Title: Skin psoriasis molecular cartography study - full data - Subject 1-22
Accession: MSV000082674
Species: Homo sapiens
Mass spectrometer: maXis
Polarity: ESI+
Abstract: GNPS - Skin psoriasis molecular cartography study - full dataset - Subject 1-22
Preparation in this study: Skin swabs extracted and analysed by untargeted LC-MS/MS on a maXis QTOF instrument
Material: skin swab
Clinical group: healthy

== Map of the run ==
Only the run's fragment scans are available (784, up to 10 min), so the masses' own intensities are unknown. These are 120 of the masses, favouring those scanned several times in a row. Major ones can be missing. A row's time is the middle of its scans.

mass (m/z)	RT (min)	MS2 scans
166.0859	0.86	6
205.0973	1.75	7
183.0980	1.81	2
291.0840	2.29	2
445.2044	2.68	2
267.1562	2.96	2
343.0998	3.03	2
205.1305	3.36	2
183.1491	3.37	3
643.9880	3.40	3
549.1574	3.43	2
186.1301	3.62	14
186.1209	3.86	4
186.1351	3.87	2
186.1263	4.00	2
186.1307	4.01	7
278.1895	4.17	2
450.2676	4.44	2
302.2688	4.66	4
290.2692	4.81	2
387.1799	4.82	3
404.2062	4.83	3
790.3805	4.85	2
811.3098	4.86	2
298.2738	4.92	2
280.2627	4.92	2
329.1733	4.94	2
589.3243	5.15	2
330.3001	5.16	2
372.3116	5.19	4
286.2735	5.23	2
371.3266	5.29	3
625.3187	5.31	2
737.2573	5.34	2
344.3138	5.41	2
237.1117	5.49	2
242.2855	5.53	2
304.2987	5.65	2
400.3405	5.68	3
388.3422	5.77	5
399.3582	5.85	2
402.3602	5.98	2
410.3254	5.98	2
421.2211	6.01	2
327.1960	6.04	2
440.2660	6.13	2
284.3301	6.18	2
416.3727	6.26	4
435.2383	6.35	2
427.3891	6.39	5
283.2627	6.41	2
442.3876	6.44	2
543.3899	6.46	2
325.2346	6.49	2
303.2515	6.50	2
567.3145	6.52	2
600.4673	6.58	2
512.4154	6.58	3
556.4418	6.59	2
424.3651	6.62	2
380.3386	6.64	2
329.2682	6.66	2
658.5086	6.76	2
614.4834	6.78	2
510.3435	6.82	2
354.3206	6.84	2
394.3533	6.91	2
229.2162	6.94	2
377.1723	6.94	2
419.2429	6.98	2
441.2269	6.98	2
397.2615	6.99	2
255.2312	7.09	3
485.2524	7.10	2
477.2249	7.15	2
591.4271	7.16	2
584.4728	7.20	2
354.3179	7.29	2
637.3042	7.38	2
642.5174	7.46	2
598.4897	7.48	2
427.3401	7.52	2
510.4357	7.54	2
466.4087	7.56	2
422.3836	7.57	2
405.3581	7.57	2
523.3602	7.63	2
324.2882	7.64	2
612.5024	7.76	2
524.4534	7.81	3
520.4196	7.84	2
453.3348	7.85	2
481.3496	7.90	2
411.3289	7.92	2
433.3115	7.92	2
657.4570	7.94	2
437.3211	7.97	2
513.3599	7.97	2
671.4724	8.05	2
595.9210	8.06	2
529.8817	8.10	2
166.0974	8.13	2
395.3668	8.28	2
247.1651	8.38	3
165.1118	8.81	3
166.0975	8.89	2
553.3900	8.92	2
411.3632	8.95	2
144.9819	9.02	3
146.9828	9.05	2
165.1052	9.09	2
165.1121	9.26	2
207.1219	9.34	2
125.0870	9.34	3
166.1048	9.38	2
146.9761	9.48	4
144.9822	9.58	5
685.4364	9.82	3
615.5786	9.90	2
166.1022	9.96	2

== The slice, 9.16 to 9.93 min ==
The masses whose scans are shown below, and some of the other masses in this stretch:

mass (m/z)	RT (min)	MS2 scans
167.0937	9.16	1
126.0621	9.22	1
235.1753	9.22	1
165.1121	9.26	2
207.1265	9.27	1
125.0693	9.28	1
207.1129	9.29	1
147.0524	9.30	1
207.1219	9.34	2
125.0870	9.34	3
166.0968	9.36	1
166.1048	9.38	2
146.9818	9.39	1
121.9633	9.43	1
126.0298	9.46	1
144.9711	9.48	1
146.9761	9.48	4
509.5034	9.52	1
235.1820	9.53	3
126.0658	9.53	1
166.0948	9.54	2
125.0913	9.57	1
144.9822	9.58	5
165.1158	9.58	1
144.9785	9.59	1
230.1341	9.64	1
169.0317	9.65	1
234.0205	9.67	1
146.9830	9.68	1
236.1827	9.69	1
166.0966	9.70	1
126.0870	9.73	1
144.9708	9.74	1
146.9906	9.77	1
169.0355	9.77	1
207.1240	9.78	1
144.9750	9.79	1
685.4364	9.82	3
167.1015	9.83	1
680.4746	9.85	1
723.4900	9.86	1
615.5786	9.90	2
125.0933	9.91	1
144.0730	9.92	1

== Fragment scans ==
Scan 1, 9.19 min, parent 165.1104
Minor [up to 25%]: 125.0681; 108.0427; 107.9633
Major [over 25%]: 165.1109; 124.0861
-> Tentative composition C6H14N4Na+. A better scan would help confirm this. Confidence 0.70.
Peak assignments:
- m/z 165.1109 C6H14N4Na+ precursor
- m/z 124.0861 C6H10N3+

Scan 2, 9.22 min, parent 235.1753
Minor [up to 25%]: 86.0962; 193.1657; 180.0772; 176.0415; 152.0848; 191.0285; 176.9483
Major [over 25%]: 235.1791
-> Precursor loses C2H2O to 193.1657. By mass alone: 86.0962 C5H12N+. Commonly read as 86.0962 (leucine or isoleucine immonium), though other structures fit.

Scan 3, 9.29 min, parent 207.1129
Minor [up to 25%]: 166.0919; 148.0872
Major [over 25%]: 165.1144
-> Ion C11H15N2O2+, likely [M+H]+ of C11H14N2O2; structure open. Confidence 0.71.
Peak assignments:
- m/z 165.1144 C10H15NO+•
- m/z 148.0872 C10H12O+•

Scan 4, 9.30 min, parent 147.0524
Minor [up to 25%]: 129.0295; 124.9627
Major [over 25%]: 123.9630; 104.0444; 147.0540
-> Likely inorganic or metal-containing ion. A better scan would help confirm this. Confidence 0.55.

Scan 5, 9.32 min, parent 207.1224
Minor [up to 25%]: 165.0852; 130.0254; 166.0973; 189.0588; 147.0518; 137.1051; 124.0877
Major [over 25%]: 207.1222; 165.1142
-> Ion C10H15N4O+, likely [M+H]+ of C10H14N4O; structure open. A better scan would help confirm this. Confidence 0.78.
Peak assignments:
- m/z 207.1222 C10H15N4O+ precursor
- m/z 166.0973 C8H12N3O+ loss of C2H3N
- m/z 165.1142 C8H13N4+ loss of C2H2O
- m/z 124.0877 C6H10N3+ loss of C4H5NO

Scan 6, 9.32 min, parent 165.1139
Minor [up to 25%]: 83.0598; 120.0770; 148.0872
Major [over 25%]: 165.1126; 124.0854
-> Tentative composition C8H13N4+. A better scan would help confirm this.

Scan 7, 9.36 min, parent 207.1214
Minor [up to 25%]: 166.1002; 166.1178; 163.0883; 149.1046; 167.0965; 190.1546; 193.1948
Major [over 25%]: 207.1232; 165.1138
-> Tentative composition C8H16N4NaO+. This ion alone may not settle the call. Confidence 0.81.
Peak assignments:
- m/z 207.1232 C8H16N4NaO+ precursor
- m/z 165.1138 C8H13N4+
- m/z 149.1046 C7H14N2Na+ loss of CH2N2O

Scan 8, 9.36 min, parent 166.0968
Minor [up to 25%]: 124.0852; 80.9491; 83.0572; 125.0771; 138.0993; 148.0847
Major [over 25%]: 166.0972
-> Tentative composition C8H12N3O+. A better scan would help confirm this.

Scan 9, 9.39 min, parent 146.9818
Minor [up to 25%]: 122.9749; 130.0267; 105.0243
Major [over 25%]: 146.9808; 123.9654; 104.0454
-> Likely inorganic or metal-containing ion. Confidence 0.80.

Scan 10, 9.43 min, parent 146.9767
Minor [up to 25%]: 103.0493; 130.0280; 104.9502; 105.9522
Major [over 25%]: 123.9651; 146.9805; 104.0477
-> Likely inorganic or metal-containing ion. A better scan would help confirm this. Confidence 0.71.

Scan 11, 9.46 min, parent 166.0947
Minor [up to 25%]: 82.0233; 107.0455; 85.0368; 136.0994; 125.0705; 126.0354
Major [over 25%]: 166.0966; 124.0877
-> Ion C8H12N3O+, likely [M+H]+ of C8H11N3O; structure open. Confidence 0.85.
Possible structures for C8H11N3O [M+H]+ (probability):
- CC(=O)Nc1ccc(C)c(N)n1 (in silico), p=8%
- CC(=O)Nc1cc(C)cc(N)n1 (in silico), p=4%
- CC(=O)Nc1nc(N)ccc1C (in silico), p=3%
- other, p=85%
Peak assignments:
- m/z 166.0966 C8H12N3O+ precursor
- m/z 125.0705 C6H9N2O+ loss of C2H3N
- m/z 124.0877 C6H10N3+ loss of C2H2O

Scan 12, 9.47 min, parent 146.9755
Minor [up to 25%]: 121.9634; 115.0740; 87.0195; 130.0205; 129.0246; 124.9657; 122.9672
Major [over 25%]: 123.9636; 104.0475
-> Likely inorganic or metal-containing ion. A better scan would help confirm this. Confidence 0.74.

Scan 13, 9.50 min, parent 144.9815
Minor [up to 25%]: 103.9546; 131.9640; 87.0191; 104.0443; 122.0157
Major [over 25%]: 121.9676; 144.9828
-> Likely inorganic or metal-containing ion. Confidence 0.80.

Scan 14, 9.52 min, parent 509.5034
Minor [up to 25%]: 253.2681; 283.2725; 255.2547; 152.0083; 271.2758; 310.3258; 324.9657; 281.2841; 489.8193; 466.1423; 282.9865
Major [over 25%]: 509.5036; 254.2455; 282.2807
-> The ion is C32H65N2O2+. A better scan would help confirm this.

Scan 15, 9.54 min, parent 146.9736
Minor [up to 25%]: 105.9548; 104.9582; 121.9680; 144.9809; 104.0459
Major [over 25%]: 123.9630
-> Likely inorganic or metal-containing ion. Confidence 0.80.

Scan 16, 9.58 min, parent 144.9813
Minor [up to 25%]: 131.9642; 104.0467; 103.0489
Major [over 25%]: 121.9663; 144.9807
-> Tentative composition C2H7ClO3P+. A better scan would help confirm this. Much of the strong signal is not assigned to this ion.

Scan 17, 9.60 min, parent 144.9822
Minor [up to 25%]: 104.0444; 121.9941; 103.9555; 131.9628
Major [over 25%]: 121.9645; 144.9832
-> Tentative composition C5H2N2NaS+. Much of the strong signal is not assigned to this ion.

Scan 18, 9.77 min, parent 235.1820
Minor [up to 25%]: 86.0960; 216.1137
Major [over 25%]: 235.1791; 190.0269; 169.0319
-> Tentative composition C14H23N2O+. A better scan would help confirm this.

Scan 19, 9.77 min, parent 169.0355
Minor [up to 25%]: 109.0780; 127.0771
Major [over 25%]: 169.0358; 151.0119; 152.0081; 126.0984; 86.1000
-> Tentative composition C5H5N4O3+.

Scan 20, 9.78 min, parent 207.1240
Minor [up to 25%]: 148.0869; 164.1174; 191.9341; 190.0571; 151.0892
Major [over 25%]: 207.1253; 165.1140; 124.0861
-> Ion C10H15N4O+, likely [M+H]+ of C10H14N4O; structure open. Confidence 0.74.
Peak assignments:
- m/z 207.1253 C10H15N4O+ precursor
- m/z 165.1140 C8H13N4+ loss of C2H2O
- m/z 164.1174 C9H14N3+ loss of HNCO
- m/z 148.0869 C8H10N3+ loss of C2H5NO
- m/z 124.0861 C6H10N3+ loss of C4H5NO

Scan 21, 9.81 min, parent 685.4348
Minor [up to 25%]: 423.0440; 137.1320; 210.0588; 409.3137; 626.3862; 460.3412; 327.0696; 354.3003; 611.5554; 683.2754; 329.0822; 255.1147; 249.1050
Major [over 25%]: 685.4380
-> The ion is C42H63NaO4P+. This ion alone may not settle the call.

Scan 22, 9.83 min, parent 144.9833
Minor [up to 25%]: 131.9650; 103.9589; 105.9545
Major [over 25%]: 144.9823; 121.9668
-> Tentative composition C5H2N2NaS+. A better scan would help confirm this. Much of the strong signal is not assigned to this ion.

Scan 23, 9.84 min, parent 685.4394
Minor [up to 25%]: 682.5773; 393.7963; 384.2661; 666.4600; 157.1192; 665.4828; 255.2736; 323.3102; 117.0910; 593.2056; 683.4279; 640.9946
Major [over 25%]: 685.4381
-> Tentative composition C42H63NaO4P+. This ion alone may not settle the call.

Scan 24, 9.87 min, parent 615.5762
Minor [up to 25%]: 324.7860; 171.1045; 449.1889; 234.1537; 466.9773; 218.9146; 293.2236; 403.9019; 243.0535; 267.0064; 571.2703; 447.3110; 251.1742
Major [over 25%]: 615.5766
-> Tentative composition C38H76N2NaO2+. This ion alone may not settle the call.

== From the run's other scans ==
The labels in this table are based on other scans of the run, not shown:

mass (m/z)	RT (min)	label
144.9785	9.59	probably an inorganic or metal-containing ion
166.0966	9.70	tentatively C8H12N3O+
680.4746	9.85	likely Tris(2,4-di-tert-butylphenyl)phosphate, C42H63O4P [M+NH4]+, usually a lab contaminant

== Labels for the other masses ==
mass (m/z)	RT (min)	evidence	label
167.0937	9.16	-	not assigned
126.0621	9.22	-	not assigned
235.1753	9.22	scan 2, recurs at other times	not assigned (perhaps background, or a peak's tail)
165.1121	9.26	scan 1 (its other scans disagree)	tentatively C6H14N4Na+
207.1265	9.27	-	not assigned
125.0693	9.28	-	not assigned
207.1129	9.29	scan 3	probably C11H14N2O2 [M+H]+
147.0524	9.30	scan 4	probably an inorganic or metal-containing ion
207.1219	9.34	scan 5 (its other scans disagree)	probably C10H14N4O [M+H]+
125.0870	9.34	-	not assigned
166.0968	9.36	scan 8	tentatively C8H12N3O+
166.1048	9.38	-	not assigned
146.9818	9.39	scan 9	probably an inorganic or metal-containing ion
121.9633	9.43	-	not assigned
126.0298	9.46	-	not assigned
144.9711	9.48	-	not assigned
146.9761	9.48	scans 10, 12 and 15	probably an inorganic or metal-containing ion
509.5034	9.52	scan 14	probably C32H65N2O2+
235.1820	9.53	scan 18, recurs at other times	tentatively C14H23N2O+ (perhaps background, or a peak's tail)
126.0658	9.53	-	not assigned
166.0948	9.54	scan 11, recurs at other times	probably C8H11N3O [M+H]+ (perhaps background, or a peak's tail)
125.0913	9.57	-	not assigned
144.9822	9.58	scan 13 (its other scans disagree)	probably an inorganic or metal-containing ion
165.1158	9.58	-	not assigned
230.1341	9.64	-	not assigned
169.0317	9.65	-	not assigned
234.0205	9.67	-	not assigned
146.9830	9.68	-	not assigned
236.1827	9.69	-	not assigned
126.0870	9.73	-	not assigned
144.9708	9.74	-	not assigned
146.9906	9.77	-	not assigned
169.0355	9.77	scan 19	tentatively C5H5N4O3+
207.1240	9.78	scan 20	probably C10H14N4O [M+H]+
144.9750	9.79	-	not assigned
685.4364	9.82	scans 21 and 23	probably C42H63NaO4P+
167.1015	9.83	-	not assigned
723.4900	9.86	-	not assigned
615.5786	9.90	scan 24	tentatively C38H76N2NaO2+
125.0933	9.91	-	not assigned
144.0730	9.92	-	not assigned